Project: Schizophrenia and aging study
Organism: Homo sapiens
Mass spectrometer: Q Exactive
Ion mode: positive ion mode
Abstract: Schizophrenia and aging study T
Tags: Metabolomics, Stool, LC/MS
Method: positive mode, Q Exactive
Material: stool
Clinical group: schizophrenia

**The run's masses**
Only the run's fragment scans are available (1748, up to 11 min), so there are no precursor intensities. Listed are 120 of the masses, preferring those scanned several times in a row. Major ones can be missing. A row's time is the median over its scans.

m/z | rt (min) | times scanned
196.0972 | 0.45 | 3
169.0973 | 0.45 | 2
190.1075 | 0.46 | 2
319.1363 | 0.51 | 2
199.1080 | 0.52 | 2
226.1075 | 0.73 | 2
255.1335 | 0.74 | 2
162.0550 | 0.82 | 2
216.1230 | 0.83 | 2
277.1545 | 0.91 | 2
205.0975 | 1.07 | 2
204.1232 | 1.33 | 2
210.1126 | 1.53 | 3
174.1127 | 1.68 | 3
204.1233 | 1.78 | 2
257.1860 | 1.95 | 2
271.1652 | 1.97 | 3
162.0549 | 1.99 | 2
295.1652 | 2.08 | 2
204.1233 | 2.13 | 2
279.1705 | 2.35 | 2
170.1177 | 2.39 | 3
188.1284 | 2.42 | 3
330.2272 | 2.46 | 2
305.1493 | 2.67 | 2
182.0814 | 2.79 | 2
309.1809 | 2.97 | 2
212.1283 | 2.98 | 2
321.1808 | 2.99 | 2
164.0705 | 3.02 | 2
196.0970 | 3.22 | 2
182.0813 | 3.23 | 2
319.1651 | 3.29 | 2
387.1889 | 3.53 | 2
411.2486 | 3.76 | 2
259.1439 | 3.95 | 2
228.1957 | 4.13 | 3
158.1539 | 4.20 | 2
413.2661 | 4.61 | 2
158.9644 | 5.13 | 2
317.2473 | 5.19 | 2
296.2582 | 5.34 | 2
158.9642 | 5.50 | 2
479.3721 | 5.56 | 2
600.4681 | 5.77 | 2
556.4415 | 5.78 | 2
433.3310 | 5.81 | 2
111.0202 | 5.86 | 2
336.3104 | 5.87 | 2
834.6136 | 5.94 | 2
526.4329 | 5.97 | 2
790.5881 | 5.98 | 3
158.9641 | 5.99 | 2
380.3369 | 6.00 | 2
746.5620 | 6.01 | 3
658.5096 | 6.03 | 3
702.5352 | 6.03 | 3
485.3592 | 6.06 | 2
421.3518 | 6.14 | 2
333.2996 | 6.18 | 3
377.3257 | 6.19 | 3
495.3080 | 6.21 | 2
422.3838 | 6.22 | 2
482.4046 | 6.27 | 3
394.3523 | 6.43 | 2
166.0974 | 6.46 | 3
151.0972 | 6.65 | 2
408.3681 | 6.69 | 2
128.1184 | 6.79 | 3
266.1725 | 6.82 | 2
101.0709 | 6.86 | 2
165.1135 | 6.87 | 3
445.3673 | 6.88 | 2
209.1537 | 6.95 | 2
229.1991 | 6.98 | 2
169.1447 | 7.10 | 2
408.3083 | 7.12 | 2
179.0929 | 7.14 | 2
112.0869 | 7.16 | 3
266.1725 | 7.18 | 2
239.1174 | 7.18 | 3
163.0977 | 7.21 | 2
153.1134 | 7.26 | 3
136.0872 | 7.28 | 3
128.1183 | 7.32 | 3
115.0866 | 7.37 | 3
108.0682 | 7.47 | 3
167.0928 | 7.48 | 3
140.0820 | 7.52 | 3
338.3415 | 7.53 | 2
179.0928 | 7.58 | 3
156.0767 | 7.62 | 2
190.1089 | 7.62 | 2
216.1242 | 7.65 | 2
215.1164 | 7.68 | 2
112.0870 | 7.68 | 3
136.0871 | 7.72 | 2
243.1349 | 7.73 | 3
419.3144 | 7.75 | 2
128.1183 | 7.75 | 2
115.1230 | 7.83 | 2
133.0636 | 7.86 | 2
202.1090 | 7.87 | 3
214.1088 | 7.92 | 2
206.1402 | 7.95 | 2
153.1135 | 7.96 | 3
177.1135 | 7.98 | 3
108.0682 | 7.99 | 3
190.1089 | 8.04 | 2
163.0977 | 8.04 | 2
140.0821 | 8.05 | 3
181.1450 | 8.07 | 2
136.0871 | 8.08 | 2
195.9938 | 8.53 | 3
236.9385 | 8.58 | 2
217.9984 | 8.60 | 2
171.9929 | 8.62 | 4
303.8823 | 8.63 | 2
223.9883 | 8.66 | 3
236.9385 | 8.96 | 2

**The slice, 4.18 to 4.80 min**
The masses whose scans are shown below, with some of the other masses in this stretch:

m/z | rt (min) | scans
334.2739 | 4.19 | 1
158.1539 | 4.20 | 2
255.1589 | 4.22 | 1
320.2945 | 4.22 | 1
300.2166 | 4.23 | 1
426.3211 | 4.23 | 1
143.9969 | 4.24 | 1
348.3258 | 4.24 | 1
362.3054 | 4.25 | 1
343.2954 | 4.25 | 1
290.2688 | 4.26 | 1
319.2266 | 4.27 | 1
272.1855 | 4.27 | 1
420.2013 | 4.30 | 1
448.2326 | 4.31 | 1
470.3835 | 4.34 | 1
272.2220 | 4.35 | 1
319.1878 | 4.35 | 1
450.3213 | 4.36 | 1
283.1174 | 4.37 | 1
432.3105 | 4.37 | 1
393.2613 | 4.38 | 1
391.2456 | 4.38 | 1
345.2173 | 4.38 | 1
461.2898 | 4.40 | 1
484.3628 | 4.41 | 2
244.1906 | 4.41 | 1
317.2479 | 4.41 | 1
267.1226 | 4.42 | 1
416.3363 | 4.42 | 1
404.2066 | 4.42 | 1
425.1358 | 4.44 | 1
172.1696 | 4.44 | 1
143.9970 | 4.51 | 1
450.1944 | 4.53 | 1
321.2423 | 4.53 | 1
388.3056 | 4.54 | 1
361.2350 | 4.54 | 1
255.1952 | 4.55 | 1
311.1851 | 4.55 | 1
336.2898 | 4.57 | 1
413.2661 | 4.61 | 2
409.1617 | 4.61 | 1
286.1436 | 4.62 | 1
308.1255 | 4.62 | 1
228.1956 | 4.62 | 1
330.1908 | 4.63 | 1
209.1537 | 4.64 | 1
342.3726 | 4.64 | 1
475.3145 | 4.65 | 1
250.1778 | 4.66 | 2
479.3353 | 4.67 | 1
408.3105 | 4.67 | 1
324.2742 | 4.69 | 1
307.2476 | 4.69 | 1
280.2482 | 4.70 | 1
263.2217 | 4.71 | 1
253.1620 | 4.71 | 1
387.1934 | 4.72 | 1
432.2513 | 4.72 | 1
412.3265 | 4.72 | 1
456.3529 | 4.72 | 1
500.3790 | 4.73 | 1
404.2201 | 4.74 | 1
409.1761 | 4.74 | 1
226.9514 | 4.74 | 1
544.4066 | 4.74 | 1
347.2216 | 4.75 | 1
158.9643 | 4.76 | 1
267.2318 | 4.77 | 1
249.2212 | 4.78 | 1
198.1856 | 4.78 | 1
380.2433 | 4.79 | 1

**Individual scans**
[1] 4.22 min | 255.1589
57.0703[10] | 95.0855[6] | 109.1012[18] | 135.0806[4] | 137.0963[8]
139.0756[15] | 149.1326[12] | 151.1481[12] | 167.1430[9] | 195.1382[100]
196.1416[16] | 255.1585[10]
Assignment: The ion is C14H23O4+.
Fragment ions: 57.0703: C4H9+ (C10H14O4 lost); 95.0855: C7H11+ (C7H12O4 lost); 109.1012: C8H13+ (C6H10O4 lost); 135.0806: C9H11O+ (C5H12O3 lost); 137.0963: C9H13O+ (C5H10O3 lost); 139.0756: C8H11O2+ (C6H12O2 lost); 149.1326: C11H17+ (C3H6O4 lost); 151.1481: C11H19+ (C3H4O4 lost); 167.1430: C11H19O+ (C3H4O3 lost); 195.1382: C12H19O2+ (C2H4O2 lost); 255.1585: precursor

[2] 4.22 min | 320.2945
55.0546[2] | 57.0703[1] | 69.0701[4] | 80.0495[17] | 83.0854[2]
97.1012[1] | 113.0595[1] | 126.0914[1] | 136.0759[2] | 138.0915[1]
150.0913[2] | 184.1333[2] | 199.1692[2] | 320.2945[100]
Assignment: C21H38NO+; most likely C21H38NO as [M]+. No structure assigned.
Chance of each structure for C21H38NO [M]+: 16-pyridin-1-ium-1-ylhexadecan-1-ol, OCCCCCCCCCCCCCCCC[n+]1ccccc1: 16%; something else: 84%
Fragment ions: 55.0546: C4H7+; 57.0703: C4H9+; 69.0701: C5H9+; 80.0495: C5H6N+; 83.0854: C6H11+; 97.1012: C7H13+; 126.0914: C7H12NO+ (C14H26 lost); 136.0759: C8H10NO+ (C13H28 lost); 138.0915: C8H12NO+ (C13H26 lost); 150.0913: C9H12NO+ (C12H26 lost); 320.2945: precursor

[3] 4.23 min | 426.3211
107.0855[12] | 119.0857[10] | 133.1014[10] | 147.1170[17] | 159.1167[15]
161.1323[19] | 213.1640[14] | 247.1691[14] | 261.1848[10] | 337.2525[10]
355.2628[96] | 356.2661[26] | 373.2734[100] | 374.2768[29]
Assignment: C24H40O5, seen as [M+NH4]+. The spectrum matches cholic acid, O=C(O)CCC(C)C1CCC2C3C(O)CC4CC(O)CCC4(C)C3CC(O)C12C (MSI level 2).
Fragment ions: 107.0855: C8H11+; 119.0857: C9H11+; 133.1014: C10H13+; 147.1170: C11H15+; 159.1167: C12H15+; 161.1323: C12H17+; 213.1640: C16H21+; 337.2525: C24H33O+; 355.2628: C24H35O2+; 373.2734: C24H37O3+ (2 H2O + NH3 lost)

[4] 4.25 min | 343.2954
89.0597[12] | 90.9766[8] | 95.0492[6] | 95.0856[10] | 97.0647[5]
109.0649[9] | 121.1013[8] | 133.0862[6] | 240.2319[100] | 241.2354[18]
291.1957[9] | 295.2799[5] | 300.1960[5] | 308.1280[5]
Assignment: The ion is C19H39N2O3+.
Fragment ions: 95.0492: C6H7O+; 95.0856: C7H11+; 97.0647: C6H9O+; 109.0649: C7H9O+; 121.1013: C9H13+; 240.2319: C15H30NO+ (C4H9NO2 lost)

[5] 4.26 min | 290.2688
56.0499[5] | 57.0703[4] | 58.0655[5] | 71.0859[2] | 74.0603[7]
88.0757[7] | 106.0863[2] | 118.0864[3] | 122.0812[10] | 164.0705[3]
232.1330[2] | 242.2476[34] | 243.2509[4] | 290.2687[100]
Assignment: The ion is C16H36NO3+.
Fragment ions: 56.0499: C3H6N+; 57.0703: C4H9+; 58.0655: C3H8N+; 71.0859: C5H11+; 74.0603: C3H8NO+; 88.0757: C4H10NO+; 106.0863: C4H12NO2+ (C12H24O lost); 118.0864: C5H12NO2+ (C11H24O lost); 122.0812: C4H12NO3+ (C12H24 lost); 242.2476: C15H32NO+ (CH4O2 lost); 290.2687: precursor

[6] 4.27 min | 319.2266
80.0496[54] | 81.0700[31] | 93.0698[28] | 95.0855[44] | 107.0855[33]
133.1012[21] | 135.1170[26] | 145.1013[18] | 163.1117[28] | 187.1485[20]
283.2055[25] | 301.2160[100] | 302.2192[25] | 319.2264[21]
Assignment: The ion is C20H31O3+.
Fragment ions: 81.0700: C6H9+; 93.0698: C7H9+; 95.0855: C7H11+; 107.0855: C8H11+; 133.1012: C10H13+ (C10H18O3 lost); 135.1170: C10H15+ (C10H16O3 lost); 145.1013: C11H13+ (C9H18O3 lost); 163.1117: C11H15O+ (C9H16O2 lost); 187.1485: C14H19+ (C6H12O3 lost); 283.2055: C20H27O+ (2 H2O lost); 301.2160: C20H29O2+ (H2O lost); 319.2264: precursor

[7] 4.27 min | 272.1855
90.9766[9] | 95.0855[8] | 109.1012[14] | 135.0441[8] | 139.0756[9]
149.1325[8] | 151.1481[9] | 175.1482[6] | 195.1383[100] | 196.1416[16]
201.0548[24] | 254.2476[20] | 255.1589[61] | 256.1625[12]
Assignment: C14H26NO4+; most likely C14H22O4 as [M+NH4]+. No structure assigned.
Chance of each structure for C14H22O4 [M+NH4]+: CCC1(C(C)C)OC(=O)C(=C(C)OC(C)=O)C1C: 16%; CC(C)(C)CC(C)(C)C1=CC(=O)OC1CC(=O)O: 6%; CCC1(CC)OC(=O)C(=C(C)OC(C)=O)C1(C)C: 5%; something else: 73%
Fragment ions: 95.0855: C7H11+ (C7H15NO4 lost); 109.1012: C8H13+ (C6H13NO4 lost); 135.0441: C8H7O2+; 139.0756: C8H11O2+ (C6H15NO2 lost); 149.1325: C11H17+ (C3H9NO4 lost); 151.1481: C11H19+ (C3H7NO4 lost); 175.1482: C13H19+; 195.1383: C12H19O2+ (C2H7NO2 lost); 255.1589: C14H23O4+ (NH3 lost)

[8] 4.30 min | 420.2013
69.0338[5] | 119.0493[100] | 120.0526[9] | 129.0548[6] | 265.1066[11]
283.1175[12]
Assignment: C22H30NO7+; most likely C22H26O7 as [M+NH4]+. No structure assigned.
Fragment ions: 69.0338: C4H5O+; 119.0493: C8H7O+; 129.0548: C6H9O3+; 265.1066: C14H17O5+ (C8H13NO2 lost); 283.1175: C14H19O6+ (C8H11NO lost)

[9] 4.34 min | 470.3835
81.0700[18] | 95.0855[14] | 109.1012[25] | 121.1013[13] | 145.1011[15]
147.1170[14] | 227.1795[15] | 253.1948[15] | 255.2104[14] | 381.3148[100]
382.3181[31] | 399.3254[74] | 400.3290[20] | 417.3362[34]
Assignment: C27H52NO5+; most likely C27H48O5 as [M+NH4]+. No structure assigned. Likely class: Steroids and steroid derivatives.
Chance of each structure for C27H48O5 [M+NH4]+: 5beta-Bufol, CC(CCCC(C)(O)CO)C1CCC2C3C(O)CC4CC(O)CCC4(C)C3CC(O)C12C: 14%; 5b-Cholestane-3a,7a,12a,24,25-pentol, CC(CCC(O)C(C)(C)O)C1CCC2C3C(O)CC4CC(O)CCC4(C)C3CC(O)C12C: 8%; 5b-Cholestane-3a,7a,12a,23R,25-pentol, CC(CC(O)CC(C)(C)O)C1CCC2C3C(O)CC4CC(O)CCC4(C)C3CC(O)C12C: 5%; 5beta-cholestane-3alpha,7alpha,12alpha,24,26-pentol, CC(CO)C(O)CCC(C)C1CCC2C3C(O)CC4CC(O)CCC4(C)C3CC(O)C12C: 4%; something else: 69%
Fragment ions: 81.0700: C6H9+; 95.0855: C7H11+; 109.1012: C8H13+; 121.1013: C9H13+; 145.1011: C11H13+; 147.1170: C11H15+; 227.1795: C17H23+; 253.1948: C19H25+; 255.2104: C19H27+; 381.3148: C27H41O+; 399.3254: C27H43O2+; 417.3362: C27H45O3+ (2 H2O + NH3 lost)

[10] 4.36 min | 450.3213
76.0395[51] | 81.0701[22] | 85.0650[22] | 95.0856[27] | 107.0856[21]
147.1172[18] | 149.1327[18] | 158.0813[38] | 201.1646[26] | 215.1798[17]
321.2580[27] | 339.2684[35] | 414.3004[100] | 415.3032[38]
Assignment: Formula C26H43NO5, ion [M+H]+. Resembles Glycoursodeoxycholic acid (CC(CCC(=O)NCC(=O)O)C1CCC2C3C(O)CC4CC(O)CCC4(C)C3CCC12C) but not peak for peak; possibly an isomer. Alternative with the same formula: glycodeoxycholic acid (CC(CCC(=O)NCC(=O)O)C1CCC2C3CCC4CC(O)CCC4(C)C3CC(O)C12C).
Fragment ions: 76.0395: C2H6NO2+; 81.0701: C6H9+; 85.0650: C5H9O+; 95.0856: C7H11+; 107.0856: C8H11+; 147.1172: C11H15+; 149.1327: C11H17+; 158.0813: C7H12NO3+; 201.1646: C15H21+; 215.1798: C16H23+; 321.2580: C24H33+; 339.2684: C24H35O+; 414.3004: C26H40NO3+ (2 H2O lost)

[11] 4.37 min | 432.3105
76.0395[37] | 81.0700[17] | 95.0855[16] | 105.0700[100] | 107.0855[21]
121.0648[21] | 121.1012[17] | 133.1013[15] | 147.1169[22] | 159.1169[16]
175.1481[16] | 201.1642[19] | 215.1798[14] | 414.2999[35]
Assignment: Appears at about the same time as scan 10, and together they fit one molecule, C26H43NO5, as [M+H]+ there and [M+H-H2O]+ here. That would make the ion C26H42NO4+.
Fragment ions: 76.0395: C2H6NO2+; 81.0700: C6H9+; 95.0855: C7H11+; 105.0700: C8H9+; 107.0855: C8H11+; 121.0648: C8H9O+; 121.1012: C9H13+; 133.1013: C10H13+; 147.1169: C11H15+; 159.1169: C12H15+; 175.1481: C13H19+; 201.1642: C15H21+; 215.1798: C16H23+; 414.2999: C26H40NO3+ (H2O lost)

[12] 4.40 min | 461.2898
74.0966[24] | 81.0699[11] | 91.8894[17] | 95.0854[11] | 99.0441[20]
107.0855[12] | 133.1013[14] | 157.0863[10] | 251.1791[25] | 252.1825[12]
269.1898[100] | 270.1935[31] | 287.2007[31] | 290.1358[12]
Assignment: Tentative composition C27H41O6+.
Fragment ions: 81.0699: C6H9+; 95.0854: C7H11+; 99.0441: C5H7O2+; 107.0855: C8H11+; 133.1013: C10H13+; 157.0863: C8H13O3+; 251.1791: C19H23+; 269.1898: C19H25O+ (C8H16O5 lost); 287.2007: C19H27O2+ (C8H14O4 lost)

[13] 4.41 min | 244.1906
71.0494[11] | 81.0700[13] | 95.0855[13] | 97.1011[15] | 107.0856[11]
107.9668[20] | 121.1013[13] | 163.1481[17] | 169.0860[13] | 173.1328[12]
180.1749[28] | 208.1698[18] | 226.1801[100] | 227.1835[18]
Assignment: C13H26NO3+; most likely C13H25NO3 as [M+H]+. No structure assigned. Likely class: Fatty Acyls.
Chance of each structure for C13H25NO3 [M+H]+: 13-amino-13-oxotridecanoic acid, NC(=O)CCCCCCCCCCCC(=O)O (in silico): 13%; N-Undecanoylglycine, CCCCCCCCCCC(=O)NCC(=O)O: 5%; something else: 82%
Fragment ions: 71.0494: C4H7O+ (C9H19NO2 lost); 81.0700: C6H9+ (C7H17NO3 lost); 95.0855: C7H11+ (C6H15NO3 lost); 97.1011: C7H13+ (C6H13NO3 lost); 107.0856: C8H11+; 121.1013: C9H13+; 163.1481: C12H19+; 173.1328: C13H17+; 180.1749: C12H22N+ (CH2O2 + H2O lost); 208.1698: C13H22NO+ (2 H2O lost); 226.1801: C13H24NO2+ (H2O lost)

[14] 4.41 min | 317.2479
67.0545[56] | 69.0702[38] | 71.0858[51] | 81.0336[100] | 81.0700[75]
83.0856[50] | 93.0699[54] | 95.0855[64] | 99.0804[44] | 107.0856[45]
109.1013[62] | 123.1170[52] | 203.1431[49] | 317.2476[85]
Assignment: The ion is C21H33O2+.
Chance of each structure for C21H32O2 [M+H]+: CCCCCC(=O)C=CC=CCCCCCCCc1ccco1 (in silico): 11%; something else: 89%
Fragment ions: 67.0545: C5H7+; 69.0702: C5H9+; 71.0858: C5H11+; 81.0336: C5H5O+; 81.0700: C6H9+; 83.0856: C6H11+; 93.0699: C7H9+; 95.0855: C7H11+; 99.0804: C6H11O+; 107.0856: C8H11+; 109.1013: C8H13+; 123.1170: C9H15+ (C12H18O2 lost); 203.1431: C14H19O+ (C7H14O lost); 317.2476: precursor

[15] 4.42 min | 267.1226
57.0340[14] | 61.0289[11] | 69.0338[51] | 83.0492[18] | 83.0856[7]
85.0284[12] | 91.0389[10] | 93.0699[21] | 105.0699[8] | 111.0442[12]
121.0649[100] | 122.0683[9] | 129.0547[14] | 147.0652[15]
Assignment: The ion is C14H19O5+.
Chance of each structure for C14H20O6 [M+H-H2O]+: Cc1ccc(C2OC(CO)C(O)C(C(O)CO)O2)cc1: 6%; Cc1ccc(C2OCC(O)C(C(O)C(O)CO)O2)cc1: 6%; something else: 88%
Fragment ions: 57.0340: C3H5O+; 61.0289: C2H5O2+; 69.0338: C4H5O+ (C10H14O4 lost); 83.0492: C5H7O+ (C9H12O4 lost); 83.0856: C6H11+ (C8H8O5 lost); 85.0284: C4H5O2+ (C10H14O3 lost); 91.0389: C3H7O3+ (C11H12O2 lost); 93.0699: C7H9+ (C7H10O5 lost); 105.0699: C8H9+ (C6H10O5 lost); 111.0442: C6H7O2+ (C8H12O3 lost); 121.0649: C8H9O+ (C6H10O4 lost); 129.0547: C6H9O3+ (C8H10O2 lost); 147.0652: C6H11O4+ (C8H8O lost)

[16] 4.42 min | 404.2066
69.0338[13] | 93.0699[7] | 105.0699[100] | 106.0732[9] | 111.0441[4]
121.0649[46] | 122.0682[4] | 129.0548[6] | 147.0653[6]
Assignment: C22H30NO6+; most likely C22H26O6 as [M+NH4]+. No structure assigned.
Chance of each structure for C22H26O6 [M+NH4]+: Cc1ccc(C2OC3COC(c4ccc(C)cc4)OC3C(C(O)CO)O2)cc1: 47%; Cc1ccc(C2OCC(C(O)C(O)C3COC(c4ccc(C)cc4)O3)O2)cc1: 9%; Cc1ccccc1C1OC2COC(c3ccccc3C)OC2C(C(O)CO)O1: 4%; Cc1ccc(C2OCC(C3OC(c4ccc(C)cc4)OC3C(O)CO)O2)cc1: 3%; something else: 37%
Fragment ions: 69.0338: C4H5O+; 93.0699: C7H9+; 105.0699: C8H9+; 111.0441: C6H7O2+; 121.0649: C8H9O+; 129.0548: C6H9O3+; 147.0653: C6H11O4+

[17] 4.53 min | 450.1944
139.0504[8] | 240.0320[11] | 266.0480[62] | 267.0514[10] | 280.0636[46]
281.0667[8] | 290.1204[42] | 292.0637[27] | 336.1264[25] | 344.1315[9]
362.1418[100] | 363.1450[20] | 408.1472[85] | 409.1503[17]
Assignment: Tentative composition C23H32NO6S+.
Fragment ions: 240.0320: C10H10NO4S+; 266.0480: C12H12NO4S+ (C11H20O2 lost); 280.0636: C13H14NO4S+ (C10H18O2 lost); 290.1204: C16H20NO2S+ (C7H12O4 lost); 292.0637: C14H14NO4S+ (C9H18O2 lost); 336.1264: C17H22NO4S+ (C6H10O2 lost); 344.1315: C19H22NO3S+ (C4H10O3 lost); 362.1418: C19H24NO4S+ (C4H8O2 lost); 408.1472: C20H26NO6S+ (C3H6 lost)

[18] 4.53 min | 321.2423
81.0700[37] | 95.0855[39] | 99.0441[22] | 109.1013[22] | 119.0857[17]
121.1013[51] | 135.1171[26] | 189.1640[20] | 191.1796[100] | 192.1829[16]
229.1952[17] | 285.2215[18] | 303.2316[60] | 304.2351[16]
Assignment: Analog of Sclareolide (CC1(C)CCCC2(C)C1CCC1(C)OC(=O)CC12); mass difference +70.0419, +C4H6O. Ion C20H33O3+, neutral C20H32O3. The scaffold is a hypothesis.
Fragment ions: 81.0700: C6H9+; 95.0855: C7H11+; 109.1013: C8H13+; 119.0857: C9H11+; 121.1013: C9H13+; 135.1171: C10H15+ (C10H18O3 lost); 189.1640: C14H21+ (C6H12O3 lost); 191.1796: C14H23+ (C6H10O3 lost); 285.2215: C20H29O+ (2 H2O lost); 303.2316: C20H31O2+ (H2O lost)

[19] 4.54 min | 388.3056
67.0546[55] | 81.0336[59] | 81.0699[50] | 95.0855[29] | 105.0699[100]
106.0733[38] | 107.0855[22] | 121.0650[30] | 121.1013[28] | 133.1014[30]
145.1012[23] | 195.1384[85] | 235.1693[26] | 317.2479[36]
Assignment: C21H42NO5+; most likely C21H38O5 as [M+NH4]+. No structure assigned.
Fragment ions: 67.0546: C5H7+; 81.0336: C5H5O+; 81.0699: C6H9+; 95.0855: C7H11+; 105.0699: C8H9+; 107.0855: C8H11+; 121.0650: C8H9O+; 121.1013: C9H13+; 133.1014: C10H13+; 145.1012: C11H13+; 195.1384: C12H19O2+; 317.2479: C21H33O2+

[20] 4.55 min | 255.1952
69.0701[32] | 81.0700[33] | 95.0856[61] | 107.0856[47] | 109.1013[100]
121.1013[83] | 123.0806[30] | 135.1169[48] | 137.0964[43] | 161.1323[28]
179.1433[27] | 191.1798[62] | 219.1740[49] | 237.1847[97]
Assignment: The ion is C15H27O3+.
Fragment ions: 69.0701: C5H9+ (C10H18O3 lost); 81.0700: C6H9+ (C9H18O3 lost); 95.0856: C7H11+ (C8H16O3 lost); 107.0856: C8H11+ (C7H16O3 lost); 109.1013: C8H13+ (C7H14O3 lost); 121.1013: C9H13+ (C6H14O3 lost); 123.0806: C8H11O+ (C7H16O2 lost); 135.1169: C10H15+ (C5H12O3 lost); 137.0964: C9H13O+ (C6H14O2 lost); 161.1323: C12H17+; 179.1433: C12H19O+ (C3H8O2 lost); 191.1798: C14H23+ (CH2O2 + H2O lost); 219.1740: C15H23O+ (2 H2O lost); 237.1847: C15H25O2+ (H2O lost)

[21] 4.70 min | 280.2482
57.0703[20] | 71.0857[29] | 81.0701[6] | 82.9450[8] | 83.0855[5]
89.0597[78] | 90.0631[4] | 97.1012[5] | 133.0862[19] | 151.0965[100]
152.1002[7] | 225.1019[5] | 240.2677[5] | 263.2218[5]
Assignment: Tentatively 2-[2-(2-octoxyethoxy)ethoxy]ethanol, CCCCCCCCOCCOCCOCCO (C14H30O4, [M+NH4]+).
Chance of each structure for C14H30O4 [M+NH4]+: 2-[2-(2-octoxyethoxy)ethoxy]ethanol, CCCCCCCCOCCOCCOCCO: 56%; 2-[2-[2-(2-ethylhexoxy)ethoxy]ethoxy]ethanol, CCCCC(CC)COCCOCCOCCO: 3%; something else: 41%
Fragment ions: 57.0703: C4H9+; 71.0857: C5H11+; 81.0701: C6H9+; 83.0855: C6H11+; 97.1012: C7H13+; 151.0965: C6H15O4+ (C8H19N lost); 263.2218: C14H31O4+ (NH3 lost)

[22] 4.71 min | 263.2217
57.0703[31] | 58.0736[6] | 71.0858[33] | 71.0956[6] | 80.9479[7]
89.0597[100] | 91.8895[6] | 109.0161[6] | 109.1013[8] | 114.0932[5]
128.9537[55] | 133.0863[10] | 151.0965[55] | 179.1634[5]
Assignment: Elutes with scan 21, and the two masses fit one molecule, C14H30O4, as [M+NH4]+ there and [M+H]+ here. Tentatively 2-[2-(2-octoxyethoxy)ethoxy]ethanol, CCCCCCCCOCCOCCOCCO (C14H30O4, [M+H]+).
Chance of each structure for C14H30O4 [M+H]+: 2-[2-(2-octoxyethoxy)ethoxy]ethanol, CCCCCCCCOCCOCCOCCO: 69%; 2-[2-[2-(2-ethylhexoxy)ethoxy]ethoxy]ethanol, CCCCC(CC)COCCOCCOCCO: 4%; something else: 27%
Fragment ions: 57.0703: C4H9+; 71.0858: C5H11+ (C9H20O4 lost); 109.1013: C8H13+; 151.0965: C6H15O4+ (C8H16 lost)

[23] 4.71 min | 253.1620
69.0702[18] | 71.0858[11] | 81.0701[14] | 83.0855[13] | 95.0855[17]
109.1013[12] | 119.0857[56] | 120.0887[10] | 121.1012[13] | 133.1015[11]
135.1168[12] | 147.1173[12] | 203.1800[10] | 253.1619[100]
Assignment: Tentative composition C15H25OS+.
Fragment ions: 69.0702: C5H9+ (C10H16OS lost); 71.0858: C5H11+ (C10H14OS lost); 81.0701: C6H9+ (C9H16OS lost); 83.0855: C6H11+ (C9H14OS lost); 95.0855: C7H11+ (C8H14OS lost); 109.1013: C8H13+ (C7H12OS lost); 119.0857: C9H11+ (C6H14OS lost); 121.1012: C9H13+ (C6H12OS lost); 133.1015: C10H13+ (C5H12OS lost); 135.1168: C10H15+ (C5H10OS lost); 147.1173: C11H15+ (C4H10OS lost); 203.1800: C15H23+ (H2OS lost); 253.1619: precursor

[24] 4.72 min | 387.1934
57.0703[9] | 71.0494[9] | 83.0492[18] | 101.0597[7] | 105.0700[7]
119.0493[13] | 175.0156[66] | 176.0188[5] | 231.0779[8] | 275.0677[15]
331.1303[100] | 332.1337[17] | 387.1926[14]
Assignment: Tentative composition C21H27N2O5+.

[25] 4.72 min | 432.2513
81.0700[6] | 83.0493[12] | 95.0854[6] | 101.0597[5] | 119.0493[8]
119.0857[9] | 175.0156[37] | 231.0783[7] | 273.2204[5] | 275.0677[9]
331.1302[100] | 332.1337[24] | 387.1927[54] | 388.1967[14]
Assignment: Neutral losses: C2H7N to 387.1927. By mass alone: 119.0857 C9H11+, 95.0854 C7H11+, 83.0493 C5H7O+, 81.0700 C6H9+.

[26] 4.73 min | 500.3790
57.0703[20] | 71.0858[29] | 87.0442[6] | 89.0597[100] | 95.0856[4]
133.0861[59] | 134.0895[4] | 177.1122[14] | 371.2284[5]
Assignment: Tentatively CCCCCCCCOCCOCCOCCOCCOCCOCCOCCOCCO (C24H50O9, [M+NH4]+).
Chance of each structure for C24H50O9 [M+NH4]+: CCCCCCCCOCCOCCOCCOCCOCCOCCOCCOCCO: 64%; something else: 36%
Fragment ions: 57.0703: C4H9+; 71.0858: C5H11+; 87.0442: C4H7O2+; 89.0597: C4H9O2+; 95.0856: C7H11+; 133.0861: C6H13O3+; 177.1122: C8H17O4+; 371.2284: C16H35O9+ (C8H19N lost)

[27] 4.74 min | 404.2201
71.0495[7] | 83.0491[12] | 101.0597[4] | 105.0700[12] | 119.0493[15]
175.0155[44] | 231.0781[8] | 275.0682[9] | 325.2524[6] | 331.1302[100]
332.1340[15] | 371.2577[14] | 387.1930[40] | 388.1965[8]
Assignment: Neutral losses: NH3 to 387.1930. By mass alone: 105.0700 C8H9+, 83.0491 C5H7O+, 71.0495 C4H7O+.

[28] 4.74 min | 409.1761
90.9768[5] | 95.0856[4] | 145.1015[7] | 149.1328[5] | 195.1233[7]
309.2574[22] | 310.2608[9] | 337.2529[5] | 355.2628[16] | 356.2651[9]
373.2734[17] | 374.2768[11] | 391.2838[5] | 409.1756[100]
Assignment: By mass alone: 149.1328 C11H17+, 145.1015 C11H13+, 95.0856 C7H11+.

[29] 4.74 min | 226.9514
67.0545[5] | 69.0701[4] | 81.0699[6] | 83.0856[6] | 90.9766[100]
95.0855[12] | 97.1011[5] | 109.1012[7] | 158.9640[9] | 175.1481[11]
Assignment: Likely salt cluster ion.

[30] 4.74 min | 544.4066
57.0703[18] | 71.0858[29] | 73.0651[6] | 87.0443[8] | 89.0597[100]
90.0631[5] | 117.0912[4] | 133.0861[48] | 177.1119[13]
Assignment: Tentatively CCCCCCCCOCCOCCOCCOCCOCCOCCOCCOCCOCCO (C26H54O10, [M+NH4]+).
Chance of each structure for C26H54O10 [M+NH4]+: CCCCCCCCOCCOCCOCCOCCOCCOCCOCCOCCOCCO: 57%; CCCCC(CC)COCCOCCOCCOCCOCCOCCOCCOCCOCCO: 7%; something else: 36%
Fragment ions: 57.0703: C4H9+; 71.0858: C5H11+; 73.0651: C4H9O+; 87.0443: C4H7O2+; 89.0597: C4H9O2+; 117.0912: C6H13O2+; 133.0861: C6H13O3+; 177.1119: C8H17O4+

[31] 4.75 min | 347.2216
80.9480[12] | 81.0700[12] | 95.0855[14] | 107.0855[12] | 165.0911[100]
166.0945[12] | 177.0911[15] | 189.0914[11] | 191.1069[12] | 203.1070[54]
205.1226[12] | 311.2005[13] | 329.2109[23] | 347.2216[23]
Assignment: C21H31O4+; most likely C21H30O4 as [M+H]+. No structure assigned.
Chance of each structure for C21H30O4 [M+H]+: Cc1c(C)c2c(c(C)c1O)C=CC(C)(CCCC(C)CCC(=O)O)O2 (in silico): 13%; something else: 87%
Fragment ions: 81.0700: C6H9+; 95.0855: C7H11+; 107.0855: C8H11+; 165.0911: C10H13O2+ (C11H18O2 lost); 177.0911: C11H13O2+ (C10H18O2 lost); 189.0914: C12H13O2+ (C9H18O2 lost); 191.1069: C12H15O2+ (C9H16O2 lost); 203.1070: C13H15O2+ (C8H16O2 lost); 205.1226: C13H17O2+ (C8H14O2 lost); 311.2005: C21H27O2+ (2 H2O lost); 329.2109: C21H29O3+ (H2O lost); 347.2216: precursor

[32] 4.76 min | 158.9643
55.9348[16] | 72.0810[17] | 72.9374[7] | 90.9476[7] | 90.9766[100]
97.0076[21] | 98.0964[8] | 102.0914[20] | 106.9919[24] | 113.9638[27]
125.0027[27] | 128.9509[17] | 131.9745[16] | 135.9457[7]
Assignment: Likely salt cluster ion. A better scan would help confirm this.

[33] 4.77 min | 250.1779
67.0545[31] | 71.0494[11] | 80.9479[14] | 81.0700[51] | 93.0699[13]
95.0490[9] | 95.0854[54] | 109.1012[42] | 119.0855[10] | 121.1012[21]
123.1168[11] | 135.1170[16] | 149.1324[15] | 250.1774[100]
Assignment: Tentative composition C13H25NNaO2+. Another ion of the same compound would help confirm this.
Fragment ions: 67.0545: C5H7+ (C8H18NNaO2 lost); 71.0494: C4H7O+ (C9H18NNaO lost); 81.0700: C6H9+ (C7H16NNaO2 lost); 93.0699: C7H9+; 95.0490: C6H7O+; 95.0854: C7H11+ (C6H14NNaO2 lost); 109.1012: C8H13+ (C5H12NNaO2 lost); 119.0855: C9H11+; 121.1012: C9H13+; 123.1168: C9H15+ (C4H10NNaO2 lost); 135.1170: C10H15+; 149.1324: C11H17+; 250.1774: precursor

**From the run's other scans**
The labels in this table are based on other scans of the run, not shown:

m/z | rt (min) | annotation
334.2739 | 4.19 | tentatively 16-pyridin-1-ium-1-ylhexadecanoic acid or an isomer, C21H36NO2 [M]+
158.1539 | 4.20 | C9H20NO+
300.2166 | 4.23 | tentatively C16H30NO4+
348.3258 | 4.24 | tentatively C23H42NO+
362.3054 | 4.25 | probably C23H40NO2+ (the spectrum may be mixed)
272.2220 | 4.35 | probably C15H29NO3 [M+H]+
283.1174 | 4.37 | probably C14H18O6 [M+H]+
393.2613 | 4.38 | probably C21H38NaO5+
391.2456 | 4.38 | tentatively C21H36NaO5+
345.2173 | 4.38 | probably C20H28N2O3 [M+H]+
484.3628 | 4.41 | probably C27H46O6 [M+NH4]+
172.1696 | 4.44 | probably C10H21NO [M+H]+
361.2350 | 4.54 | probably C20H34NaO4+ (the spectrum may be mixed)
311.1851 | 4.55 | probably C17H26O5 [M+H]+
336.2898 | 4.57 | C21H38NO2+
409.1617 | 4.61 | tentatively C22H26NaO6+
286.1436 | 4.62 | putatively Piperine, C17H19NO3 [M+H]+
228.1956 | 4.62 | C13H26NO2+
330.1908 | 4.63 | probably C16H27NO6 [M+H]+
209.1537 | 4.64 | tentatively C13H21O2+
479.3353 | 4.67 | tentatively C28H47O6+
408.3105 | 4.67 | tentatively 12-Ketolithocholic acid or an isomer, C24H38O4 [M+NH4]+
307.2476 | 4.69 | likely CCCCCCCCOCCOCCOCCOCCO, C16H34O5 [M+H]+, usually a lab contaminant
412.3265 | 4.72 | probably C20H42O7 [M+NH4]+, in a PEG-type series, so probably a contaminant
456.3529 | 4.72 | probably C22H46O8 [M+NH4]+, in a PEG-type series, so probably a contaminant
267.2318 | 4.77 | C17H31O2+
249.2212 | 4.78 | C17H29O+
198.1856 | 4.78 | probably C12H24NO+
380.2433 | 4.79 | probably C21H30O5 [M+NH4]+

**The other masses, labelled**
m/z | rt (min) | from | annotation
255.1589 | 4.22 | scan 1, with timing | probably [M+H]+ of the molecule that gives 272.1855 (C14H22O4)
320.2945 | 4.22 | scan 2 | probably C21H38NO [M]+
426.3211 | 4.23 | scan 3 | putatively cholic acid, C24H40O5 [M+NH4]+
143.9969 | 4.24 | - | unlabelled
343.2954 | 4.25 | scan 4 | C19H39N2O3+
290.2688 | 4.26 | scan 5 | C16H36NO3+
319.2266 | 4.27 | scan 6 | C20H31O3+
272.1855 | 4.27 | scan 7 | probably C14H22O4 [M+NH4]+
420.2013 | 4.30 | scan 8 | probably C22H26O7 [M+NH4]+
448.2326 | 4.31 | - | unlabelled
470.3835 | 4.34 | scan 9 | probably C27H48O5 [M+NH4]+
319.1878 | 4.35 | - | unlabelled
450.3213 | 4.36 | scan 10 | tentatively Glycoursodeoxycholic acid or an isomer, C26H43NO5 [M+H]+
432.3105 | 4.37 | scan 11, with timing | probably [M+H-H2O]+ of the molecule that gives 450.3213 (tentatively Glycoursodeoxycholic acid or an isomer)
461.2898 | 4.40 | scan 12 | tentatively C27H41O6+
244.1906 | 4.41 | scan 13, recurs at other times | probably C13H25NO3 [M+H]+ (perhaps background, or a peak's tail)
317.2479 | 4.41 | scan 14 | C21H33O2+
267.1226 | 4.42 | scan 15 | C14H19O5+
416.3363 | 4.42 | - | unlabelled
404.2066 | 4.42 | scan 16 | probably C22H26O6 [M+NH4]+
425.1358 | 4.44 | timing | probably [M+K]+ of the molecule that gives 404.2066 (C22H26O6)
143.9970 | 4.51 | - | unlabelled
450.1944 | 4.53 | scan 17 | tentatively C23H32NO6S+
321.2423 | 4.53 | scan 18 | C20H33O3+
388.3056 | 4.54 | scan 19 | probably C21H38O5 [M+NH4]+
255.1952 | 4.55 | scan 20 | C15H27O3+
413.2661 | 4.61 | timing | probably [M+Na]+ of the molecule that gives 408.3105 (tentatively 12-Ketolithocholic acid or an isomer)
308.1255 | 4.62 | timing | probably [M+Na]+ of the molecule that gives 286.1436 (putatively Piperine)
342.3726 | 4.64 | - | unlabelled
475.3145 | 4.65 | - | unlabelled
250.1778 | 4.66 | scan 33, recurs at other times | tentatively C13H25NNaO2+ (perhaps background, or a peak's tail)
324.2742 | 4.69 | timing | probably [M+NH4]+ of the molecule that gives 307.2476 (likely CCCCCCCCOCCOCCOCCOCCO), usually a lab contaminant
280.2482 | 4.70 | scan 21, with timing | probably [M+NH4]+ of the molecule that gives 263.2217 (tentatively 2-[2-(2-octoxyethoxy)ethoxy]ethanol), usually a lab contaminant
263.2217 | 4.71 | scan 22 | tentatively 2-[2-(2-octoxyethoxy)ethoxy]ethanol, C14H30O4 [M+H]+, usually a lab contaminant
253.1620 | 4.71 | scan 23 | tentatively C15H25OS+
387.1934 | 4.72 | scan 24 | tentatively C21H27N2O5+
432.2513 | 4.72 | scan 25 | unlabelled
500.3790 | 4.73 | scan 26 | tentatively CCCCCCCCOCCOCCOCCOCCOCCOCCOCCOCCO, C24H50O9 [M+NH4]+, usually a lab contaminant
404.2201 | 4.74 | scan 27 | unlabelled
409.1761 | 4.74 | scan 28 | unlabelled
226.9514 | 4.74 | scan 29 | probably a salt cluster ion
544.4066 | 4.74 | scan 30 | tentatively CCCCCCCCOCCOCCOCCOCCOCCOCCOCCOCCOCCO, C26H54O10 [M+NH4]+, usually a lab contaminant
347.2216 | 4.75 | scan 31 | probably C21H30O4 [M+H]+
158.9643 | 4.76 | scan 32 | probably a salt cluster ion

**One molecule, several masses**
- At 4.27 min, 2 masses probably come from one molecule, C14H22O4: 272.1855 [M+NH4]+ and 255.1589 [M+H]+.
- At 4.36 min, 2 masses probably come from one molecule, tentatively Glycoursodeoxycholic acid or an isomer (C26H43NO5): 450.3213 [M+H]+ and 432.3105 [M+H-H2O]+.
- At 4.42 min, 2 masses probably come from one molecule, C22H26O6: 404.2066 [M+NH4]+ and 425.1358 [M+K]+.
- At 4.62 min, 2 masses probably come from one molecule, putatively Piperine (C17H19NO3): 286.1436 [M+H]+ and 308.1255 [M+Na]+.
- At 4.67 min, 2 masses probably come from one molecule, tentatively 12-Ketolithocholic acid or an isomer (C24H38O4): 408.3105 [M+NH4]+ and 413.2661 [M+Na]+.
- At 4.69 min, 2 masses probably come from one molecule, likely CCCCCCCCOCCOCCOCCOCCO (C16H34O5), usually a lab contaminant: 307.2476 [M+H]+ and 324.2742 [M+NH4]+.
- At 4.71 min, 2 masses probably come from one molecule, tentatively 2-[2-(2-octoxyethoxy)ethoxy]ethanol (C14H30O4), usually a lab contaminant: 263.2217 [M+H]+ and 280.2482 [M+NH4]+.